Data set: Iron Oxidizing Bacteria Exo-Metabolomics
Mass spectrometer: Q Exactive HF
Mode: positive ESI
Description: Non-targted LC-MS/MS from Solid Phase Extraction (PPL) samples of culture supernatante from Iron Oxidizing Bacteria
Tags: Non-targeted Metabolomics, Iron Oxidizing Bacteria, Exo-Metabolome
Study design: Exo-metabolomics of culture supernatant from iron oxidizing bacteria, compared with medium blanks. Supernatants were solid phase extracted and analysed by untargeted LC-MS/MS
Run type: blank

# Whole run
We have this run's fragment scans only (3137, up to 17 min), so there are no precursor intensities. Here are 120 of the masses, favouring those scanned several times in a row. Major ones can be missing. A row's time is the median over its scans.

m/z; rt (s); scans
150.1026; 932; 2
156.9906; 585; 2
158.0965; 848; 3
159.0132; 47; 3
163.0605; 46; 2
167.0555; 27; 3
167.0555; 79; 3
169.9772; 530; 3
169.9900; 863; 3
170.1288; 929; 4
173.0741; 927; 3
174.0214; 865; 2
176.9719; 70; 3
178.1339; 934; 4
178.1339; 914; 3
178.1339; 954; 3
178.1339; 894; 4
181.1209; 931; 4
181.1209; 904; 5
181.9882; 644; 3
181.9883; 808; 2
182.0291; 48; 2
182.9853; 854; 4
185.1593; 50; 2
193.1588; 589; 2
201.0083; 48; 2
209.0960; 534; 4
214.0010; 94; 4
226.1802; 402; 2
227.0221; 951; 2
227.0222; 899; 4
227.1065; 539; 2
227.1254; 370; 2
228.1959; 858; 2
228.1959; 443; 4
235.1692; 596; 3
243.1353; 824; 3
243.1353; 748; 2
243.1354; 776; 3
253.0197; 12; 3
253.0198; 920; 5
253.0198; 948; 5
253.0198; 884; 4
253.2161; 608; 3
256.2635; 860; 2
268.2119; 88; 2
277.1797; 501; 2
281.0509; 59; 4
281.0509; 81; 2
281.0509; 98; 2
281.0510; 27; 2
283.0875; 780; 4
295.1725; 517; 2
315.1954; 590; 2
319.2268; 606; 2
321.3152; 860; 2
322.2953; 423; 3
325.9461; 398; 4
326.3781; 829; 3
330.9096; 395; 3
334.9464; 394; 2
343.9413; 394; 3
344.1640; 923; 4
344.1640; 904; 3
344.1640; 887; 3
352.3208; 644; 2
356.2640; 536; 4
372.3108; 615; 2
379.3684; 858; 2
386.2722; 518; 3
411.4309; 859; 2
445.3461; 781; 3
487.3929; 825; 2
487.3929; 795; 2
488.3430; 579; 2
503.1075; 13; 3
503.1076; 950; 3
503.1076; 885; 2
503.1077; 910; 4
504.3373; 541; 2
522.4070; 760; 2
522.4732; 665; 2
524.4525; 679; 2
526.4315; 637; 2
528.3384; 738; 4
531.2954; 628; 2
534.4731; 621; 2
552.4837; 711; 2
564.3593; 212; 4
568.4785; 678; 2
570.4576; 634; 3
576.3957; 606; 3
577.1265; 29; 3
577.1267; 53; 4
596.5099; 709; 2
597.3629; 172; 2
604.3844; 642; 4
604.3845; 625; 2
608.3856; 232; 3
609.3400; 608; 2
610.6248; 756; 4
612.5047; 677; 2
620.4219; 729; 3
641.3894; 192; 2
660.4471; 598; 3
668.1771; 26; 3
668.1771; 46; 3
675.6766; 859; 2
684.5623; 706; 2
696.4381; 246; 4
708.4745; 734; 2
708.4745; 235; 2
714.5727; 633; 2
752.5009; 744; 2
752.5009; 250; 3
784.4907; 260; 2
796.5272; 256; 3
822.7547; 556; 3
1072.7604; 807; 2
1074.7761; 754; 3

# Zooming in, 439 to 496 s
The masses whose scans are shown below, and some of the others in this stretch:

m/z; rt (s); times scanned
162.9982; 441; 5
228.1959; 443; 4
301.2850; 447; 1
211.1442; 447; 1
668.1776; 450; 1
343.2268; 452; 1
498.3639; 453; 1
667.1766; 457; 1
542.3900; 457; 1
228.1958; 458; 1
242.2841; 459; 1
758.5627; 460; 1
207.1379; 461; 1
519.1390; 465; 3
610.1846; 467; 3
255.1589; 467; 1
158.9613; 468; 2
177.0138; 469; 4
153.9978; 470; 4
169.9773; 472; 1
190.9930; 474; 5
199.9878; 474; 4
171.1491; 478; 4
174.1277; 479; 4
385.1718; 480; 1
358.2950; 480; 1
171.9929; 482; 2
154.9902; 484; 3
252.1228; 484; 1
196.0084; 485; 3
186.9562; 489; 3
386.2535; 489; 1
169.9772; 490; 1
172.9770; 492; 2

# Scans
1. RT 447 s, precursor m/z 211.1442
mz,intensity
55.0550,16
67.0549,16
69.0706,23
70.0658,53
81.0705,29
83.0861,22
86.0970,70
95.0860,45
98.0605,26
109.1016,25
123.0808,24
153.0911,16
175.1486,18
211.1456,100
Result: Composition C11H19N2O2+; not identified further. Likely class: Carboxylic acids and derivatives.
Assigned peaks: 211.1456 C11H19N2O2+ (precursor); 153.0911 C9H13O2+; 123.0808 C8H11O+; 109.1016 C8H13+; 98.0605 C5H8NO+; 95.0860 C7H11+; 86.0970 C5H12N+; 83.0861 C6H11+; 81.0705 C6H9+; 70.0658 C4H8N+; 69.0706 C5H9+; 67.0549 C5H7+; 55.0550 C4H7+

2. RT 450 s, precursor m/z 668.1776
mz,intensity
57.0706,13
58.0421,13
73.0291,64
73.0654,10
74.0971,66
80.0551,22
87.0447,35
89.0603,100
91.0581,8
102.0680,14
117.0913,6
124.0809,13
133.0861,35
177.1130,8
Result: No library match. Candidate ion formulas, none certain: C36H30NO12+, score 0.24. Fragments with one fitting formula: 133.0861 C6H13O3+, 117.0913 C6H13O2+, 89.0603 C4H9O2+, 87.0447 C4H7O2+, 74.0971 C4H12N+, 73.0654 C4H9O+, 73.0291 C3H5O2+, 57.0706 C4H9+. Often a marker: 133.0861 (polyethylene glycol unit), 89.0603 (polyethylene glycol unit); isomers are possible.

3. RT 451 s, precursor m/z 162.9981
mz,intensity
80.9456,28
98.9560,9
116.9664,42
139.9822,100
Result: Reads as inorganic or metal-containing ion.

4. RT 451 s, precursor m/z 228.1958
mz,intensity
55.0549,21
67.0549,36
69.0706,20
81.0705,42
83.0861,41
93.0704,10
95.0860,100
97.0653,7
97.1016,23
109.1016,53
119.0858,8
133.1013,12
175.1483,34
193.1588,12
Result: Composition C13H26NO2+; not identified further. Likely class: Fatty Acyls.
Assigned peaks: 193.1588 C13H21O+; 175.1483 C13H19+; 133.1013 C10H13+; 119.0858 C9H11+; 109.1016 C8H13+; 97.1016 C7H13+; 97.0653 C6H9O+; 95.0860 C7H11+; 93.0704 C7H9+; 83.0861 C6H11+; 81.0705 C6H9+; 69.0706 C5H9+; 67.0549 C5H7+; 55.0549 C4H7+

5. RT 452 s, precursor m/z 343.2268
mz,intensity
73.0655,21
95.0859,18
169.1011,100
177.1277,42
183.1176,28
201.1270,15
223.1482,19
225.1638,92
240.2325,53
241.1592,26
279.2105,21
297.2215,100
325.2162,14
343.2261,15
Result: Composition C22H31O3+; not identified further.
Assigned peaks: 343.2261 C22H31O3+ (precursor); 325.2162 C22H29O2+; 297.2215 C21H29O+; 241.1592 C17H21O+; 225.1638 C17H21+; 223.1482 C17H19+; 183.1176 C14H15+; 177.1277 C12H17O+; 169.1011 C13H13+; 95.0859 C7H11+; 73.0655 C4H9O+

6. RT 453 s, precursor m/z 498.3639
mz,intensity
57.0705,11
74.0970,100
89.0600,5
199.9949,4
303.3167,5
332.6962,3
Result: Best ion formula, uncertain: C24H52NO9+. The call may need more than this one scan.
Assigned peaks: 89.0600 C4H9O2+; 57.0705 C4H9+

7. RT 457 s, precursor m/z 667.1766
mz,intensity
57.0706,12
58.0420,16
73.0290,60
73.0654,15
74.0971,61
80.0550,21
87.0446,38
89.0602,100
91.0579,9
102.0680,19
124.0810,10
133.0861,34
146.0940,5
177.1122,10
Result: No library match. Formula: undetermined. Fragments with one fitting formula: 133.0861 C6H13O3+, 89.0602 C4H9O2+, 87.0446 C4H7O2+, 74.0971 C4H12N+, 73.0654 C4H9O+, 73.0290 C3H5O2+, 57.0706 C4H9+. Often a marker: 133.0861 (polyethylene glycol unit), 89.0602 (polyethylene glycol unit); isomers are possible.

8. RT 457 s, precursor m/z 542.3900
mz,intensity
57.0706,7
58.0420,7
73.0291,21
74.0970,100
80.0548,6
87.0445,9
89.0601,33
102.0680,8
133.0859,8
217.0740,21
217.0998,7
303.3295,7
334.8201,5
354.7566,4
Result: Best ion formula, uncertain: C26H56NO10+. The call may need more than this one scan.
Assigned peaks: 133.0859 C6H13O3+; 89.0601 C4H9O2+; 87.0445 C4H7O2+; 73.0291 C3H5O2+; 57.0706 C4H9+

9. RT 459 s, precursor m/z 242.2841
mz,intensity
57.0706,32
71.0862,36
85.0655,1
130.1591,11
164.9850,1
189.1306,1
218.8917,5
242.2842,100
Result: Composition C16H36N+; not identified further. Likely class: Organonitrogen compounds.
Assigned peaks: 242.2842 C16H36N+ (precursor); 130.1591 C8H20N+; 71.0862 C5H11+; 57.0706 C4H9+

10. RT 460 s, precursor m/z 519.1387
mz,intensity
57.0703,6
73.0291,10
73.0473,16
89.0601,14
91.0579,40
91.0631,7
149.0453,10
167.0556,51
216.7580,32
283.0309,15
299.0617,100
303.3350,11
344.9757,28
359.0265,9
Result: Reads as siloxane background ion.

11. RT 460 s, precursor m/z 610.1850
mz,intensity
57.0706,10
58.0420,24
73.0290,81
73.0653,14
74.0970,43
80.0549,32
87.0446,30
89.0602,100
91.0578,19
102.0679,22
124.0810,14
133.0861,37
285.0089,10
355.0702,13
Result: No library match. Formula: undetermined. Fragments with one fitting formula: 133.0861 C6H13O3+, 89.0602 C4H9O2+, 87.0446 C4H7O2+, 74.0970 C4H12N+, 73.0653 C4H9O+, 73.0290 C3H5O2+. Often a marker: 133.0861 (polyethylene glycol unit), 89.0602 (polyethylene glycol unit); isomers are possible.

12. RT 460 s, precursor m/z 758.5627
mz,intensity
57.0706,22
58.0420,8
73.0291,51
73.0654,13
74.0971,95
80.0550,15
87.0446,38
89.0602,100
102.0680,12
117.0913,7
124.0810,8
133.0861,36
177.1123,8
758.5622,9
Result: Best ion formula, uncertain: C38H80NO13+. The call may need more than this one scan.
Assigned peaks: 758.5622 C38H80NO13+ (precursor); 177.1123 C8H17O4+; 133.0861 C6H13O3+; 117.0913 C6H13O2+; 89.0602 C4H9O2+; 87.0446 C4H7O2+; 73.0654 C4H9O+; 73.0291 C3H5O2+; 57.0706 C4H9+

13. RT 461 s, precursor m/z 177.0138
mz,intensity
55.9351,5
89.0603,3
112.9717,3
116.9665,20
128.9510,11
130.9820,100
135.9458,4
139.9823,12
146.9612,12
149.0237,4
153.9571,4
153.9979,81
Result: Reads as inorganic or metal-containing ion.

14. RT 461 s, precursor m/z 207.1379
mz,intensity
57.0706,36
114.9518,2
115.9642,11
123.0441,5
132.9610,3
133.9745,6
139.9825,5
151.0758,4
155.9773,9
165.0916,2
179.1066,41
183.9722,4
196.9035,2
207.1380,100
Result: Ion C13H19O2+, likely [M+H]+ of C13H18O2; structure open.
Chance of each structure for C13H18O2 [M+H]+: ethyl 4-tert-butylbenzoate, CCOC(=O)c1ccc(C(C)(C)C)cc1, p=21%; ethyl 3-tert-butylbenzoate, CCOC(=O)c1cccc(C(C)(C)C)c1, p=4%; something else, p=75%
Assigned peaks: 207.1380 C13H19O2+ (precursor); 179.1066 C11H15O2+; 165.0916 C10H13O2+; 151.0758 C9H11O2+; 123.0441 C7H7O2+; 57.0706 C4H9+

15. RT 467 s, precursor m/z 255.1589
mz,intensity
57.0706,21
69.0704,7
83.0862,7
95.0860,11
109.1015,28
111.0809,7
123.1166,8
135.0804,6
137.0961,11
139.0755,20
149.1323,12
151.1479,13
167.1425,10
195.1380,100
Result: Ion C14H23O4+, likely [M+H]+ of C14H22O4; structure open.
Assigned peaks: 195.1380 C12H19O2+; 151.1479 C11H19+; 149.1323 C11H17+; 139.0755 C8H11O2+; 137.0961 C9H13O+; 135.0804 C9H11O+; 123.1166 C9H15+; 111.0809 C7H11O+; 109.1015 C8H13+; 95.0860 C7H11+; 83.0862 C6H11+; 69.0704 C5H9+; 57.0706 C4H9+

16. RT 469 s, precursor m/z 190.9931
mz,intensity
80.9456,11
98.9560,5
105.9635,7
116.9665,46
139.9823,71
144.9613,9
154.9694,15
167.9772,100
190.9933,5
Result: Reads as inorganic or metal-containing ion.

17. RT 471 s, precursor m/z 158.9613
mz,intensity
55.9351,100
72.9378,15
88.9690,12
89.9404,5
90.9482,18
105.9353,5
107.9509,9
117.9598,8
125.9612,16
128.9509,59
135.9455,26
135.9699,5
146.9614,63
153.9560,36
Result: Reads as salt cluster ion.

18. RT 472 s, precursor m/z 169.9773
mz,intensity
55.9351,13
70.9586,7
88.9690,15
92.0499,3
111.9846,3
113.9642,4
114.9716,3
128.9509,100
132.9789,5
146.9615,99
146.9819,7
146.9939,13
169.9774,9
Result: Reads as inorganic or metal-containing ion.

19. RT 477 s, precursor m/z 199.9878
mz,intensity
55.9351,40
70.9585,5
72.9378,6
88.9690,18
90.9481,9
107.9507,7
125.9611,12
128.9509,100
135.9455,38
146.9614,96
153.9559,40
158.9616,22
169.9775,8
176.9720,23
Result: Reads as inorganic or metal-containing ion.

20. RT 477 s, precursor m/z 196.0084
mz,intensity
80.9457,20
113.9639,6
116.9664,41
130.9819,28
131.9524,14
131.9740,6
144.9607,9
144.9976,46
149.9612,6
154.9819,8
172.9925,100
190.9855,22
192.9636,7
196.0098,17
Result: Reads as inorganic or metal-containing ion.

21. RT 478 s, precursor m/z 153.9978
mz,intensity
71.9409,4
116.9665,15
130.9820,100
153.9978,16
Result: Reads as inorganic or metal-containing ion.

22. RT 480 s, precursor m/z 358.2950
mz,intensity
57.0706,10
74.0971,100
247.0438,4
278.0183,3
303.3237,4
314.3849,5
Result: Composition C20H40NO4+; not identified further.
Assigned peaks: 74.0971 C4H12N+; 57.0706 C4H9+

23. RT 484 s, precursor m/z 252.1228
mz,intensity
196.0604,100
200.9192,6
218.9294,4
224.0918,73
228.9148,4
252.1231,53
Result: Likely CCOC(=O)c1cc(C(=O)OCC)c(C)nc1C (C13H17NO4, [M+H]+). Likely class: Pyridines and derivatives.
Chance of each structure for C13H17NO4 [M+H]+: CCOC(=O)c1cc(C(=O)OCC)c(C)nc1C, p=73%; diethyl 2-ethylpyridine-3,5-dicarboxylate, CCOC(=O)c1cnc(CC)c(C(=O)OCC)c1, p=8%; something else, p=19%
Assigned peaks: 252.1231 C13H18NO4+ (precursor); 224.0918 C11H14NO4+; 196.0604 C9H10NO4+

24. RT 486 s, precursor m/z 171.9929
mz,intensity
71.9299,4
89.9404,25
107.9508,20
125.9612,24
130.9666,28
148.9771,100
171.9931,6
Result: Reads as inorganic or metal-containing ion.

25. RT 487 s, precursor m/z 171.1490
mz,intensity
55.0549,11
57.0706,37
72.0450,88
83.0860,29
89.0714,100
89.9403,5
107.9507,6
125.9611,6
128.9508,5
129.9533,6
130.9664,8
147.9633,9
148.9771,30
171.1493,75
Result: Tentatively 3-Cyclohexyl-1,1-dimethylurea, CN(C)C(=O)NC1CCCCC1 (C9H18N2O, [M+H]+).
Chance of each structure for C9H18N2O [M+H]+: 3-Cyclohexyl-1,1-dimethylurea, CN(C)C(=O)NC1CCCCC1, p=53%; something else, p=47%
Assigned peaks: 171.1493 C9H19N2O+ (precursor); 89.0714 C3H9N2O+; 83.0860 C6H11+; 72.0450 C3H6NO+; 57.0706 C4H9+; 55.0549 C4H7+

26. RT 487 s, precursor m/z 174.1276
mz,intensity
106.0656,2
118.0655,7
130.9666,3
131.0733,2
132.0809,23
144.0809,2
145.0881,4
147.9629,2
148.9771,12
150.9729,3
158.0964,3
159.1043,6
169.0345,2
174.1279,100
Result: Likely 2,2,4-Trimethyl-1,2-dihydroquinoline, CC1=CC(C)(C)Nc2ccccc21 (C12H15N, [M+H]+). Likely class: Quinolines and derivatives.
Chance of each structure for C12H15N [M+H]+: 2,2,4-Trimethyl-1,2-dihydroquinoline, CC1=CC(C)(C)Nc2ccccc21, p=86%; something else, p=14%
Assigned peaks: 174.1279 C12H16N+ (precursor); 159.1043 C11H13N+•; 158.0964 C11H12N+; 145.0881 C10H11N+•; 144.0809 C10H10N+; 132.0809 C9H10N+; 118.0655 C8H8N+; 106.0656 C7H8N+

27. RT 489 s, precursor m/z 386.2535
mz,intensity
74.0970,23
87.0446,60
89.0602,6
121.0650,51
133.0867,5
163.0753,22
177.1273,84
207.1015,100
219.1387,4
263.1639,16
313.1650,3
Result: Composition C20H36NO6+; not identified further. Likely class: Benzene and substituted derivatives.
Assigned peaks: 207.1015 C12H15O3+; 177.1273 C12H17O+; 163.0753 C10H11O2+; 133.0867 C6H13O3+; 121.0650 C8H9O+; 89.0602 C4H9O2+; 87.0446 C4H7O2+

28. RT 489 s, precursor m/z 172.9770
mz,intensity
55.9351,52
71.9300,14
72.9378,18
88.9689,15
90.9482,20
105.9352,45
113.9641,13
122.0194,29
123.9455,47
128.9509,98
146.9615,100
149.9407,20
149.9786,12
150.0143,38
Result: Reads as inorganic or metal-containing ion.

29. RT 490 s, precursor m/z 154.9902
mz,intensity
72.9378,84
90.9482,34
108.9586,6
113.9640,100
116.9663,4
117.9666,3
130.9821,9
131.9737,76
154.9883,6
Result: Reads as inorganic or metal-containing ion.

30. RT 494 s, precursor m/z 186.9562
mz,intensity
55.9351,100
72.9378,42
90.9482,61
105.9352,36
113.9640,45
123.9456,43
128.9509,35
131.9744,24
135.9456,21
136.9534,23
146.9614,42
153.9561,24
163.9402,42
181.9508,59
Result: Reads as inorganic or metal-containing ion.

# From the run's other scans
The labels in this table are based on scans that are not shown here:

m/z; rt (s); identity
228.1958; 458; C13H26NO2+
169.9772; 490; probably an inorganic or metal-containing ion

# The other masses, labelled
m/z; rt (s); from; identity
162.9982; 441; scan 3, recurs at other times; probably an inorganic or metal-containing ion (perhaps background, or a peak's tail)
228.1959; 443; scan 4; C13H26NO2+
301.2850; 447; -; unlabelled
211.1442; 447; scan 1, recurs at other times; C11H19N2O2+ (perhaps background, or a peak's tail)
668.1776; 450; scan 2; unlabelled
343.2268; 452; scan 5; C22H31O3+
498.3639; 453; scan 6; tentatively C24H52NO9+
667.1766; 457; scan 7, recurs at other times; unlabelled (perhaps background, or a peak's tail)
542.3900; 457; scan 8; tentatively C26H56NO10+
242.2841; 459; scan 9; C16H36N+
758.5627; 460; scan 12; tentatively C38H80NO13+
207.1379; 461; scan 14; probably C13H18O2 [M+H]+
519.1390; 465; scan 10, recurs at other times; probably a siloxane background ion (perhaps background, or a peak's tail)
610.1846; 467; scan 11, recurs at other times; unlabelled (perhaps background, or a peak's tail)
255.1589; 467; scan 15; probably C14H22O4 [M+H]+
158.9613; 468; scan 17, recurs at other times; probably a salt cluster ion (perhaps background, or a peak's tail)
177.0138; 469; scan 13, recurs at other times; probably an inorganic or metal-containing ion (perhaps background, or a peak's tail)
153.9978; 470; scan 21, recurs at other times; probably an inorganic or metal-containing ion (perhaps background, or a peak's tail)
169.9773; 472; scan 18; probably an inorganic or metal-containing ion
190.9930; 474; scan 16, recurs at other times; probably an inorganic or metal-containing ion (perhaps background, or a peak's tail)
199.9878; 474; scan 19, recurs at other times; probably an inorganic or metal-containing ion (perhaps background, or a peak's tail)
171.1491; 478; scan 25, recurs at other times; tentatively 3-Cyclohexyl-1,1-dimethylurea, C9H18N2O [M+H]+ (perhaps background, or a peak's tail)
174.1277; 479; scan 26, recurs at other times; likely 2,2,4-Trimethyl-1,2-dihydroquinoline, C12H15N [M+H]+, usually a lab contaminant (perhaps background, or a peak's tail)
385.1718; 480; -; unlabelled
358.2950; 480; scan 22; C20H40NO4+
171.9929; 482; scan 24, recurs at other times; probably an inorganic or metal-containing ion (perhaps background, or a peak's tail)
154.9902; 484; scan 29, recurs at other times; probably an inorganic or metal-containing ion (perhaps background, or a peak's tail)
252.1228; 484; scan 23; likely CCOC(=O)c1cc(C(=O)OCC)c(C)nc1C, C13H17NO4 [M+H]+
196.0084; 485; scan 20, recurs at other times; probably an inorganic or metal-containing ion (perhaps background, or a peak's tail)
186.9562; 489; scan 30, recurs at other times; probably an inorganic or metal-containing ion (perhaps background, or a peak's tail)
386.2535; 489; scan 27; C20H36NO6+
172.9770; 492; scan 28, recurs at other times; probably an inorganic or metal-containing ion (perhaps background, or a peak's tail)